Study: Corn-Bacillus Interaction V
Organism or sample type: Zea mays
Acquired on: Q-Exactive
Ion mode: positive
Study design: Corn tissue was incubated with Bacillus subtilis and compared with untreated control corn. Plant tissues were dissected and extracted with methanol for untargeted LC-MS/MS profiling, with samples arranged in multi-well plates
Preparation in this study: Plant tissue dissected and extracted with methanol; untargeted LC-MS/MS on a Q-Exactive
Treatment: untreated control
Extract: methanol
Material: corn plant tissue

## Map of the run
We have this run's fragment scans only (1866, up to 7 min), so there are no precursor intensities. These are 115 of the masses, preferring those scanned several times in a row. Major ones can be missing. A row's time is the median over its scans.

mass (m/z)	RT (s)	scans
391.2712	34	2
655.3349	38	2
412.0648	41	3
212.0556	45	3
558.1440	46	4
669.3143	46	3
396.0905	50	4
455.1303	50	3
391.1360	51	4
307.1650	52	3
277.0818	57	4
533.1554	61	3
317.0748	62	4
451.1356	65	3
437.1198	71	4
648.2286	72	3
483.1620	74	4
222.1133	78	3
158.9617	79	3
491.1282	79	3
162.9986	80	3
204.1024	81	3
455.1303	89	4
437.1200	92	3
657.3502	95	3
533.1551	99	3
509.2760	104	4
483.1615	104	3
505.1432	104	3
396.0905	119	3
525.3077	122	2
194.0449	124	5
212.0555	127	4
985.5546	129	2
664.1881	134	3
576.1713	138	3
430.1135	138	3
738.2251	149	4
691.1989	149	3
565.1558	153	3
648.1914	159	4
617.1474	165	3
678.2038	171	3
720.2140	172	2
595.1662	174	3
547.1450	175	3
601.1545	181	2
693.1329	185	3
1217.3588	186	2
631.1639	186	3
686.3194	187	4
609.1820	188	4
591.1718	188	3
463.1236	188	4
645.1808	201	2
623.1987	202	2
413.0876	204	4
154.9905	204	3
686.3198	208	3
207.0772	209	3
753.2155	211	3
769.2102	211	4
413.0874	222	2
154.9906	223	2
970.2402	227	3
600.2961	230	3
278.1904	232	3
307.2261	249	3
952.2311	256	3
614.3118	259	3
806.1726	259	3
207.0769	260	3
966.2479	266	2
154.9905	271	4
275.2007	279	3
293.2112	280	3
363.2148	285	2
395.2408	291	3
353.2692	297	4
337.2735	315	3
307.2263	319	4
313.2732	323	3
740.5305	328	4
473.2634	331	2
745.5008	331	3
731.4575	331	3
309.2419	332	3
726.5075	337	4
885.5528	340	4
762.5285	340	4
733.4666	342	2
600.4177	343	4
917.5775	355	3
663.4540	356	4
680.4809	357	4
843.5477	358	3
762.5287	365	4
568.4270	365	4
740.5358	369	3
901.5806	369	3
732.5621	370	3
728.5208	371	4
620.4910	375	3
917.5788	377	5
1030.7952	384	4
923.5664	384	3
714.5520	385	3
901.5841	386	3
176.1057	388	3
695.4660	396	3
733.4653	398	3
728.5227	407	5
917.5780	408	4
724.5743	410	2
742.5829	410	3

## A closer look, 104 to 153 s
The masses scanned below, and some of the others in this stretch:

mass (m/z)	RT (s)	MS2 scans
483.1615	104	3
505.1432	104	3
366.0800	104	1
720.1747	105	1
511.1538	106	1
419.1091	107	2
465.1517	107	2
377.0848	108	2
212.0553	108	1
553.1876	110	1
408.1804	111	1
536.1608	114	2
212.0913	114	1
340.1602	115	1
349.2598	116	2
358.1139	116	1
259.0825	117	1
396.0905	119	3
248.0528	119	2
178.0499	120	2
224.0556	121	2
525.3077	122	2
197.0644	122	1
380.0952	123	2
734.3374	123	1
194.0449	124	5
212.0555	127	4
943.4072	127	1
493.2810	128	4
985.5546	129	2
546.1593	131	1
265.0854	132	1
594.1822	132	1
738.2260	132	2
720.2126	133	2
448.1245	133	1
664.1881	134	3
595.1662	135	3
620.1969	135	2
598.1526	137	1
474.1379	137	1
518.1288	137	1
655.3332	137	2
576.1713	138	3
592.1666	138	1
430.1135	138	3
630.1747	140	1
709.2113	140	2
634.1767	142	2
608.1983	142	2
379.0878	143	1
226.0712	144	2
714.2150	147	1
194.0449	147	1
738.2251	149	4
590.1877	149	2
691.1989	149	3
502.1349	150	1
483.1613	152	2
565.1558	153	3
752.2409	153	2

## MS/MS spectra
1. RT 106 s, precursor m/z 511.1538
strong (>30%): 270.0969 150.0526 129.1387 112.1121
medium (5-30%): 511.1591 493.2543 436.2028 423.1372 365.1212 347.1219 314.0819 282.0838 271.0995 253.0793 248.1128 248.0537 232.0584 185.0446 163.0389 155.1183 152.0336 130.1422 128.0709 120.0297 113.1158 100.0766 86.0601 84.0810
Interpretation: Fragments with one fitting formula: 155.1183 C8H15N2O+, 129.1387 C7H17N2+, 128.0709 C6H10NO2+, 112.1121 C7H14N+, 100.0766 C5H10NO+, 86.0601 C4H8NO+, 84.0810 C5H10N+. Ranked ion formulas (unconfirmed): C26H27N2O7S+, score 0.11.

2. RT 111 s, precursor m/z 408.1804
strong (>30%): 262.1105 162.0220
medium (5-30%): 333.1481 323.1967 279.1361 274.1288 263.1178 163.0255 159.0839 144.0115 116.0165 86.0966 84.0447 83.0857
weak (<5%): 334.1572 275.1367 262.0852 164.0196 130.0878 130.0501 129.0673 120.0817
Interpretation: Likely formula C16H29N3O7S ([M+H]+, ion C16H30N3O7S+).
Assigned peaks: 333.1481 = C14H25N2O5S+ | 279.1361 = C11H23N2O4S+ | 274.1288 = C12H20NO6+ | 262.1105 = C11H20NO4S+ | 162.0220 = C5H8NO3S+ | 159.0839 = C8H15OS+ | 144.0115 = C5H6NO2S+ | 130.0501 = C5H8NO3+ | 116.0165 = C4H6NOS+ | 86.0966 = C5H12N+ | 84.0447 = C4H6NO+ | 83.0857 = C6H11+

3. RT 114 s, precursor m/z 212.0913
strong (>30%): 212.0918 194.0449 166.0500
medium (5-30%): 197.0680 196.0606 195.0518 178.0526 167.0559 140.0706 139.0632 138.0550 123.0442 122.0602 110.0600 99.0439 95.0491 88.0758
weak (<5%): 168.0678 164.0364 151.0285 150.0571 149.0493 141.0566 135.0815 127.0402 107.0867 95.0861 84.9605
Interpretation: Composition C10H14NO4+; not identified further.
Assigned peaks: 212.0918 = precursor | 196.0606 = C9H10NO4+ | 166.0500 = C8H8NO3+ | 140.0706 = C7H10NO2+ | 139.0632 = C7H9NO2+• | 138.0550 = C7H8NO2+ | 123.0442 = C7H7O2+ | 122.0602 = C7H8NO+ | 110.0600 = C6H8NO+ | 99.0439 = C5H7O2+ | 95.0491 = C6H7O+ | 88.0758 = C4H10NO+

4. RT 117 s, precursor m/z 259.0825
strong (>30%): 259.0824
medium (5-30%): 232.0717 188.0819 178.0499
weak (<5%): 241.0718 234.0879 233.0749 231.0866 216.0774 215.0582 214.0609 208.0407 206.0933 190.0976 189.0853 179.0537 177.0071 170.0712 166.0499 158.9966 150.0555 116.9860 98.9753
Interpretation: Likely formula C12H10N4O3 ([M+H]+, ion C12H11N4O3+).
Structure candidates for C12H10N4O3 [M+H]+, most likely first: 8-methoxy-7-methyl-1H-benzo[g]pteridine-2,4-dione, COc1cc2nc3[nH]c(=O)[nH]c(=O)c3nc2cc1C 9% | 11-hydroxylumichrome, Cc1cc2nc3[nH]c(=O)[nH]c(=O)c3nc2cc1CO 7% | not listed 84%
Assigned peaks: 259.0824 = precursor | 241.0718 = C12H9N4O2+ | 232.0717 = C11H10N3O3+ | 216.0774 = C11H10N3O2+ | 214.0609 = C11H8N3O2+ | 188.0819 = C10H10N3O+ | 178.0499 = C9H8NO3+ | 170.0712 = C10H8N3+ | 166.0499 = C8H8NO3+ | 150.0555 = C8H8NO2+

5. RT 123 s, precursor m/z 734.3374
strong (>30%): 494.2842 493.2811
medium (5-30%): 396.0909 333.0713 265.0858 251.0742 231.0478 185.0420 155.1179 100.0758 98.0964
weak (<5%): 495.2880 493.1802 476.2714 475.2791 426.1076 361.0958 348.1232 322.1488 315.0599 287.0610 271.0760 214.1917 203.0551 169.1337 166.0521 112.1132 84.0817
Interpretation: Fragments with one fitting formula: 155.1179 C8H15N2O+, 100.0758 C5H10NO+, 98.0964 C6H12N+.

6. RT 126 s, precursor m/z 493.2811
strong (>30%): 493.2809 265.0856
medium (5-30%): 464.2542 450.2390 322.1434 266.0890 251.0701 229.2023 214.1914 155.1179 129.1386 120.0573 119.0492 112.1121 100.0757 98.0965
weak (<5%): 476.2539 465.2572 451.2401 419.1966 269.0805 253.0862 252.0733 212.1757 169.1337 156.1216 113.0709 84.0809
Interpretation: Composition C28H37N4O4+; not identified further. May be an in-source fragment.
Assigned peaks: 493.2809 = precursor | 476.2539 = C28H34N3O4+ | 464.2542 = C27H34N3O4+ | 450.2390 = C26H32N3O4+ | 419.1966 = C25H27N2O4+ | 322.1434 = C20H20NO3+ | 269.0805 = C16H13O4+ | 265.0856 = C17H13O3+ | 253.0862 = C16H13O3+ | 251.0701 = C16H11O3+ | 229.2023 = C11H25N4O+ | 214.1914 = C11H24N3O+ | 212.1757 = C11H22N3O+ | 169.1337 = C9H17N2O+ | 155.1179 = C8H15N2O+ | 129.1386 = C7H17N2+ | 120.0573 = C8H8O+• | 119.0492 = C8H7O+ | 113.0709 = C5H9N2O+ | 112.1121 = C7H14N+ | 100.0757 = C5H10NO+ | 98.0965 = C6H12N+ | 84.0809 = C5H10N+

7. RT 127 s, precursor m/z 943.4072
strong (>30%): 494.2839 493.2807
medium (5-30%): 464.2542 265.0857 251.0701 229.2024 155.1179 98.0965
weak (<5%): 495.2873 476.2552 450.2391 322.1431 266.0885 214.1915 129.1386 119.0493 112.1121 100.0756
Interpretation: Fragments with one fitting formula: 155.1179 C8H15N2O+, 98.0965 C6H12N+.

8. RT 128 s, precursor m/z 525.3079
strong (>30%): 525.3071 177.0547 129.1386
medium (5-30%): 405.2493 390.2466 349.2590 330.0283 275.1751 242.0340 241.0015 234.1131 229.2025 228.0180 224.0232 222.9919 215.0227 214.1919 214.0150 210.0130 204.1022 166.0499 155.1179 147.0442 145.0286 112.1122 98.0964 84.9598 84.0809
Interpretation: Likely formula C29H40N4O5 ([M+H]+, ion C29H41N4O5+).
Structure candidates for C29H40N4O5 [M+H]+, most likely first: COc1cc(C=CC(=O)N(CCCNCCCCNCCCN)C(=O)C=Cc2ccc(O)cc2)ccc1O 16% | COc1cc(C=CC(=O)N2CCCCNCCCNC(c3ccc(O)cc3)CC(=O)NCCC2)ccc1O (in silico) 9% | not listed 75%
Assigned peaks: 525.3071 = precursor | 405.2493 = C21H33N4O4+ | 349.2590 = C19H33N4O2+ | 275.1751 = C16H23N2O2+ | 234.1131 = C13H16NO3+ | 229.2025 = C11H25N4O+ | 214.1919 = C11H24N3O+ | 204.1022 = C12H14NO2+ | 177.0547 = C10H9O3+ | 166.0499 = C8H8NO3+ | 155.1179 = C8H15N2O+ | 147.0442 = C9H7O2+ | 145.0286 = C9H5O2+ | 129.1386 = C7H17N2+ | 112.1122 = C7H14N+ | 98.0964 = C6H12N+ | 84.0809 = C5H10N+

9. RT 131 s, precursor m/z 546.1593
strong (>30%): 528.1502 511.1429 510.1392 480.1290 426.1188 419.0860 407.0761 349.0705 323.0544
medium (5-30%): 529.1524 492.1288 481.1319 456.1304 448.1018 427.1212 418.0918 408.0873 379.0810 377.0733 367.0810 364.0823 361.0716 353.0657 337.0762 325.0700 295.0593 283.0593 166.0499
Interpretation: Losses from the precursor: H2O to 528.1502, 2 H2O to 510.1392, 3 H2O to 492.1288.

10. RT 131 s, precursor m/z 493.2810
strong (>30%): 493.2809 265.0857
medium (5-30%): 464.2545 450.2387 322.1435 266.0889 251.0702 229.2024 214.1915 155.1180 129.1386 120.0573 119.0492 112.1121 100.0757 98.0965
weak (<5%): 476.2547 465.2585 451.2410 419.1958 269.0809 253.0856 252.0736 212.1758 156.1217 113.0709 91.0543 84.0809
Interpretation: Composition C28H37N4O4+; not identified further. May be an in-source fragment.
Assigned peaks: 493.2809 = precursor | 476.2547 = C28H34N3O4+ | 464.2545 = C27H34N3O4+ | 450.2387 = C26H32N3O4+ | 419.1958 = C25H27N2O4+ | 322.1435 = C20H20NO3+ | 269.0809 = C16H13O4+ | 265.0857 = C17H13O3+ | 253.0856 = C16H13O3+ | 251.0702 = C16H11O3+ | 229.2024 = C11H25N4O+ | 214.1915 = C11H24N3O+ | 212.1758 = C11H22N3O+ | 155.1180 = C8H15N2O+ | 129.1386 = C7H17N2+ | 120.0573 = C8H8O+• | 119.0492 = C8H7O+ | 113.0709 = C5H9N2O+ | 112.1121 = C7H14N+ | 100.0757 = C5H10NO+ | 98.0965 = C6H12N+ | 91.0543 = C7H7+ | 84.0809 = C5H10N+

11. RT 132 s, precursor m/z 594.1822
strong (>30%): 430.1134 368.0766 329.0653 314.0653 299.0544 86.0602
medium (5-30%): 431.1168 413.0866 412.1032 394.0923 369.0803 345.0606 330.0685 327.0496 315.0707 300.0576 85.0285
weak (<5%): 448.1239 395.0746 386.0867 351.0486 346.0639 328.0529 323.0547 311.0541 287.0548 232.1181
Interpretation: Composition C27H32NO14+; not identified further.
Assigned peaks: 448.1239 = C21H22NO10+ | 430.1134 = C21H20NO9+ | 413.0866 = C21H17O9+ | 412.1032 = C21H18NO8+ | 368.0766 = C19H14NO7+ | 345.0606 = C17H13O8+ | 329.0653 = C17H13O7+ | 327.0496 = C17H11O7+ | 314.0653 = C16H12NO6+ | 299.0544 = C16H11O6+ | 86.0602 = C4H8NO+ | 85.0285 = C4H5O2+

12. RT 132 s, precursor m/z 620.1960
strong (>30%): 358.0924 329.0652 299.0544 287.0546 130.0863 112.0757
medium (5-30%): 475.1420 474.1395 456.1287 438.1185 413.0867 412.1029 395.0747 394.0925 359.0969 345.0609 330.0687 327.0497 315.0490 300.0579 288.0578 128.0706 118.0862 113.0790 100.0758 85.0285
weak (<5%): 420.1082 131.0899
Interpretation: Likely formula C29H33NO14 ([M+H]+, ion C29H34NO14+).
Assigned peaks: 474.1395 = C23H24NO10+ | 456.1287 = C23H22NO9+ | 438.1185 = C23H20NO8+ | 413.0867 = C21H17O9+ | 412.1029 = C21H18NO8+ | 395.0747 = C21H15O8+ | 394.0925 = C21H16NO7+ | 358.0924 = C18H16NO7+ | 345.0609 = C17H13O8+ | 329.0652 = C17H13O7+ | 327.0497 = C17H11O7+ | 315.0490 = C16H11O7+ | 299.0544 = C16H11O6+ | 287.0546 = C15H11O6+ | 130.0863 = C6H12NO2+ | 128.0706 = C6H10NO2+ | 118.0862 = C5H12NO2+ | 112.0757 = C6H10NO+ | 100.0758 = C5H10NO+ | 85.0285 = C4H5O2+

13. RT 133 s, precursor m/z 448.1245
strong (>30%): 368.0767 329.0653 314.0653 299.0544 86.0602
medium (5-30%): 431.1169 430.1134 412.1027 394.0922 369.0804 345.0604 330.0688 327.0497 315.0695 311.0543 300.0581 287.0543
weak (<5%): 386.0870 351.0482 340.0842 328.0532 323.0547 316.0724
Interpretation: Likely formula C21H21NO10 ([M+H]+, ion C21H22NO10+).
Assigned peaks: 430.1134 = C21H20NO9+ | 412.1027 = C21H18NO8+ | 394.0922 = C21H16NO7+ | 368.0767 = C19H14NO7+ | 345.0604 = C17H13O8+ | 329.0653 = C17H13O7+ | 327.0497 = C17H11O7+ | 323.0547 = C18H11O6+ | 314.0653 = C16H12NO6+ | 311.0543 = C17H11O6+ | 299.0544 = C16H11O6+ | 287.0543 = C15H11O6+ | 86.0602 = C4H8NO+

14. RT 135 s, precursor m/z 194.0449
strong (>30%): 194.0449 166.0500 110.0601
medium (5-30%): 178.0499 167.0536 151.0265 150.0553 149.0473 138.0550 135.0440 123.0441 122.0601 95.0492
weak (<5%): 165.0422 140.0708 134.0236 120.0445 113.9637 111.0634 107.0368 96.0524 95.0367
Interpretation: Composition C9H8NO4+; not identified further. May be an in-source fragment.
Assigned peaks: 194.0449 = precursor | 166.0500 = C8H8NO3+ | 150.0553 = C8H8NO2+ | 149.0473 = C8H7NO2+• | 138.0550 = C7H8NO2+ | 135.0440 = C8H7O2+ | 123.0441 = C7H7O2+ | 122.0601 = C7H8NO+ | 110.0601 = C6H8NO+ | 95.0492 = C6H7O+

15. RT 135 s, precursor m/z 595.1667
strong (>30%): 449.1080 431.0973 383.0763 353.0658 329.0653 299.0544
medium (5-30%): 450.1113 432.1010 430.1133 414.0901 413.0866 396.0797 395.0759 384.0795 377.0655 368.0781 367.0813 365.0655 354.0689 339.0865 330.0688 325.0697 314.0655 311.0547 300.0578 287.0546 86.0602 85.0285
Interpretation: Composition C27H31O15+; not identified further. Class: Flavonoids.
Assigned peaks: 449.1080 = C21H21O11+ | 431.0973 = C21H19O10+ | 413.0866 = C21H17O9+ | 383.0763 = C20H15O8+ | 367.0813 = C20H15O7+ | 353.0658 = C19H13O7+ | 339.0865 = C19H15O6+ | 329.0653 = C17H13O7+ | 325.0697 = C18H13O6+ | 311.0547 = C17H11O6+ | 299.0544 = C16H11O6+ | 287.0546 = C15H11O6+ | 85.0285 = C4H5O2+

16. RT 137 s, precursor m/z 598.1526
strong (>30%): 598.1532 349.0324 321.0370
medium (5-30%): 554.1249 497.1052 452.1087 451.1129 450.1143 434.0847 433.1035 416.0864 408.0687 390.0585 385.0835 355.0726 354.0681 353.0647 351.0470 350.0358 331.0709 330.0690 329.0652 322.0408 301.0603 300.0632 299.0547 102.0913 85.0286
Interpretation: Likely formula C27H29NO13 ([M+Na]+, ion C27H29NNaO13+).
Assigned peaks: 598.1532 = precursor | 554.1249 = C25H25NNaO12+ | 497.1052 = C23H22NaO11+ | 451.1129 = C20H21NO11+• | 450.1143 = C22H21NNaO8+ | 434.0847 = C21H17NNaO8+ | 416.0864 = C22H17NaO7+• | 408.0687 = C19H15NNaO8+ | 390.0585 = C19H13NNaO7+ | 354.0681 = C11H16NO12+ | 351.0470 = C17H12NaO7+ | 349.0324 = C17H10NaO7+ | 329.0652 = C17H13O7+ | 321.0370 = C16H10NaO6+ | 300.0632 = C17H11NNaO3+ | 299.0547 = C16H11O6+ | 102.0913 = C5H12NO+ | 85.0286 = C4H5O2+

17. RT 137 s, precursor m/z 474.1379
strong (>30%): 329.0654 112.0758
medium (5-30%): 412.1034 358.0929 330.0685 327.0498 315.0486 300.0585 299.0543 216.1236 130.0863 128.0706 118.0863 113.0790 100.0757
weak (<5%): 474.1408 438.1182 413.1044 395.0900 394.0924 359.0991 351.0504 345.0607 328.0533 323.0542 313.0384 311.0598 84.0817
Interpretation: Likely formula C23H23NO10 ([M+H]+, ion C23H24NO10+).
Assigned peaks: 474.1408 = precursor | 438.1182 = C23H20NO8+ | 412.1034 = C21H18NO8+ | 394.0924 = C21H16NO7+ | 358.0929 = C18H16NO7+ | 329.0654 = C17H13O7+ | 327.0498 = C17H11O7+ | 315.0486 = C16H11O7+ | 299.0543 = C16H11O6+ | 130.0863 = C6H12NO2+ | 128.0706 = C6H10NO2+ | 118.0863 = C5H12NO2+ | 112.0758 = C6H10NO+ | 100.0757 = C5H10NO+

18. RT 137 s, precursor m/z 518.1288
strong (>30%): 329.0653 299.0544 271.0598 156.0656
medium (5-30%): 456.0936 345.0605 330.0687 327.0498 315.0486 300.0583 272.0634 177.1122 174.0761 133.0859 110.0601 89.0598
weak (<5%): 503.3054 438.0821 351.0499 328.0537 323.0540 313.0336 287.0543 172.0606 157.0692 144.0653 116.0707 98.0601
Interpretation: Likely formula C24H23NO12 ([M+H]+, ion C24H24NO12+).
Assigned peaks: 456.0936 = C22H18NO10+ | 345.0605 = C17H13O8+ | 329.0653 = C17H13O7+ | 327.0498 = C17H11O7+ | 315.0486 = C16H11O7+ | 313.0336 = C16H9O7+ | 299.0544 = C16H11O6+ | 271.0598 = C15H11O5+ | 174.0761 = C7H12NO4+ | 156.0656 = C7H10NO3+ | 144.0653 = C6H10NO3+ | 133.0859 = C6H13O3+ | 116.0707 = C5H10NO2+ | 110.0601 = C6H8NO+ | 89.0598 = C4H9O2+

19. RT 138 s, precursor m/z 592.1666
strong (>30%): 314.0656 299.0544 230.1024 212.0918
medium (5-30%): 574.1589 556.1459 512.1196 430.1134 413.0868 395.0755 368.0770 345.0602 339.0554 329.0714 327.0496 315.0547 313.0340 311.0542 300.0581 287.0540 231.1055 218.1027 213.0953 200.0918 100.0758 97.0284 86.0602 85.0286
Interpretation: Composition C27H30NO14+; not identified further.
Assigned peaks: 574.1589 = C27H28NO13+ | 556.1459 = C27H26NO12+ | 512.1196 = C25H22NO11+ | 430.1134 = C21H20NO9+ | 413.0868 = C21H17O9+ | 395.0755 = C21H15O8+ | 368.0770 = C19H14NO7+ | 345.0602 = C17H13O8+ | 339.0554 = C11H15O12+ | 329.0714 = C10H17O12+ | 327.0496 = C17H11O7+ | 315.0547 = C9H15O12+ | 314.0656 = C16H12NO6+ | 313.0340 = C16H9O7+ | 311.0542 = C17H11O6+ | 299.0544 = C16H11O6+ | 287.0540 = C15H11O6+ | 230.1024 = C10H16NO5+ | 218.1027 = C9H16NO5+ | 212.0918 = C10H14NO4+ | 200.0918 = C9H14NO4+ | 100.0758 = C5H10NO+ | 97.0284 = C5H5O2+ | 86.0602 = C4H8NO+ | 85.0286 = C4H5O2+

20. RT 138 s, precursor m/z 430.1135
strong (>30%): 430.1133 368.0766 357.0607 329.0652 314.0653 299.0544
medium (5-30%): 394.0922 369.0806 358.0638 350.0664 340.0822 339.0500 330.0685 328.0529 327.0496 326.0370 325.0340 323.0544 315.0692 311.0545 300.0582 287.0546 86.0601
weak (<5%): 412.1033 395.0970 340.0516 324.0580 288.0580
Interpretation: Likely formula C21H19NO9 ([M+H]+, ion C21H20NO9+).
Assigned peaks: 430.1133 = precursor | 394.0922 = C21H16NO7+ | 368.0766 = C19H14NO7+ | 357.0607 = C18H13O8+ | 350.0664 = C19H12NO6+ | 340.0822 = C18H14NO6+ | 339.0500 = C18H11O7+ | 329.0652 = C17H13O7+ | 327.0496 = C17H11O7+ | 325.0340 = C17H9O7+ | 323.0544 = C18H11O6+ | 314.0653 = C16H12NO6+ | 311.0545 = C17H11O6+ | 299.0544 = C16H11O6+ | 287.0546 = C15H11O6+ | 86.0601 = C4H8NO+

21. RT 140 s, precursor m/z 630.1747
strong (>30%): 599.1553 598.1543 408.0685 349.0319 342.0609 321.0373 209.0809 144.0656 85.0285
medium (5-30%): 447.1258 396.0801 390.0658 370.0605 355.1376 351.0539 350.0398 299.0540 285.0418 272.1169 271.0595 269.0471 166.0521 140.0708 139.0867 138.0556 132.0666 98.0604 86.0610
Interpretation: Fragments with one fitting formula: 144.0656 C6H10NO3+, 140.0708 C7H10NO2+, 139.0867 C7H11N2O+, 138.0556 C7H8NO2+, 98.0604 C5H8NO+, 85.0285 C4H5O2+.

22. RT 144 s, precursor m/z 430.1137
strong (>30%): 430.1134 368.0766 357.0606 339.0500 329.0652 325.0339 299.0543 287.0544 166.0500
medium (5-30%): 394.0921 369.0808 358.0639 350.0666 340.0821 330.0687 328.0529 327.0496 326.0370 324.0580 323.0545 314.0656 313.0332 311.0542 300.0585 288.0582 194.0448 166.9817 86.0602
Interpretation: Composition C21H20NO9+; not identified further.
Assigned peaks: 430.1134 = precursor | 394.0921 = C21H16NO7+ | 368.0766 = C19H14NO7+ | 357.0606 = C18H13O8+ | 350.0666 = C19H12NO6+ | 340.0821 = C18H14NO6+ | 339.0500 = C18H11O7+ | 329.0652 = C17H13O7+ | 327.0496 = C17H11O7+ | 325.0339 = C17H9O7+ | 323.0545 = C18H11O6+ | 314.0656 = C16H12NO6+ | 313.0332 = C16H9O7+ | 311.0542 = C17H11O6+ | 299.0543 = C16H11O6+ | 287.0544 = C15H11O6+ | 194.0448 = C9H8NO4+ | 166.0500 = C8H8NO3+ | 86.0602 = C4H8NO+

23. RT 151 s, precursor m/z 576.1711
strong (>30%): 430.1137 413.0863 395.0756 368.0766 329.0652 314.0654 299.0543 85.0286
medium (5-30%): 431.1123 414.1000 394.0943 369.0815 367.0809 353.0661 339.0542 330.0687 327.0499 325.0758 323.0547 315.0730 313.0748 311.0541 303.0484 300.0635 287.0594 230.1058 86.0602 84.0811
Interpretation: This mass peaks at the same time as that of scan 16, and together they fit one molecule, C27H29NO13, as [M+Na]+ there and [M+H]+ here. The ion is then C27H30NO13+.
Assigned peaks: 431.1123 = C25H19O7+ | 430.1137 = C21H20NO9+ | 413.0863 = C21H17O9+ | 395.0756 = C21H15O8+ | 394.0943 = C21H16NO7+ | 368.0766 = C19H14NO7+ | 367.0809 = C20H15O7+ | 353.0661 = C19H13O7+ | 329.0652 = C17H13O7+ | 327.0499 = C17H11O7+ | 325.0758 = C11H17O11+ | 323.0547 = C18H11O6+ | 315.0730 = C16H13NO6+• | 314.0654 = C16H12NO6+ | 311.0541 = C17H11O6+ | 299.0543 = C16H11O6+ | 86.0602 = C4H8NO+ | 85.0286 = C4H5O2+ | 84.0811 = C5H10N+

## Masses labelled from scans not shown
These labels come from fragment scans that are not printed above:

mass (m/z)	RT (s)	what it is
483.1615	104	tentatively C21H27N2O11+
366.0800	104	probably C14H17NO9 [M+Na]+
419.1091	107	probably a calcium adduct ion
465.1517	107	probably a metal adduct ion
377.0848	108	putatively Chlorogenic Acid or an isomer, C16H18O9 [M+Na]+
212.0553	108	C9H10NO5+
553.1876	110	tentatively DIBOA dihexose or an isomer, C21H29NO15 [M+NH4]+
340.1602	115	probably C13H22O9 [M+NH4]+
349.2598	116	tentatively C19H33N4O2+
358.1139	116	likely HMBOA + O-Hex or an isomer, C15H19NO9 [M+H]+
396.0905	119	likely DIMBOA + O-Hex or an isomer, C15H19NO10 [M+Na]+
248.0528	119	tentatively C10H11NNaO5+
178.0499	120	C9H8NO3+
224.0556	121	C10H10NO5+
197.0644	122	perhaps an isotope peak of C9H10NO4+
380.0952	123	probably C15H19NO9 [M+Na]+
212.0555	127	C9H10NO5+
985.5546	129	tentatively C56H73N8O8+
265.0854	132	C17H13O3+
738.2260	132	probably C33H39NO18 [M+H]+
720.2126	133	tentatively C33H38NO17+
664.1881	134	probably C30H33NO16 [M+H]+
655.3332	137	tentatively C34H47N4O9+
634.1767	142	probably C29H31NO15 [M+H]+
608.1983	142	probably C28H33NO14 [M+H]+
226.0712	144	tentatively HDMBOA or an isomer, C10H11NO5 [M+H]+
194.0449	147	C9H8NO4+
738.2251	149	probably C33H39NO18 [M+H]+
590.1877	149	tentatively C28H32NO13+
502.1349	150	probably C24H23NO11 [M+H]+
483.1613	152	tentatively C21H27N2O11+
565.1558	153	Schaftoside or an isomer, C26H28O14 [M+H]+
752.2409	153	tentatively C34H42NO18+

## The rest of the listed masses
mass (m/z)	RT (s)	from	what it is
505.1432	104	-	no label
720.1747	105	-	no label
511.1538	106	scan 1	no label
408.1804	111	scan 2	probably C16H29N3O7S [M+H]+
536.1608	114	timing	probably [M+H]+ of the molecule that gives 553.1876 (tentatively DIBOA dihexose or an isomer)
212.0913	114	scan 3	C10H14NO4+
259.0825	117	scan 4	probably C12H10N4O3 [M+H]+
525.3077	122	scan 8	probably C29H40N4O5 [M+H]+
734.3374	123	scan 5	no label
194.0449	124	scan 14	C9H8NO4+
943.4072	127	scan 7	no label
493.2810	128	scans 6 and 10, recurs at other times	C28H37N4O4+ (perhaps background, or a peak's tail)
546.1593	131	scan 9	no label
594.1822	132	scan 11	C27H32NO14+
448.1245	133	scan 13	probably C21H21NO10 [M+H]+
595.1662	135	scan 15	C27H31O15+
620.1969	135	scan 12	probably C29H33NO14 [M+H]+
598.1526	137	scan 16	probably C27H29NO13 [M+Na]+
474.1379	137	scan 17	probably C23H23NO10 [M+H]+
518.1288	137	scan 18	probably C24H23NO12 [M+H]+
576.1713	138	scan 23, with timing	probably [M+H]+ of the molecule that gives 598.1526 (C27H29NO13)
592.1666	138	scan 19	C27H30NO14+
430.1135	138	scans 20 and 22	probably C21H19NO9 [M+H]+
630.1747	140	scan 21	no label
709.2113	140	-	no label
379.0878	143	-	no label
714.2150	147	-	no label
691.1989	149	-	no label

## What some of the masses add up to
- At 110 s, 2 masses probably come from one molecule, tentatively DIBOA dihexose or an isomer (C21H29NO15): 553.1876 [M+NH4]+ and 536.1608 [M+H]+.
- At 137 s, 2 masses probably come from one molecule, C27H29NO13: 598.1526 [M+Na]+ and 576.1713 [M+H]+.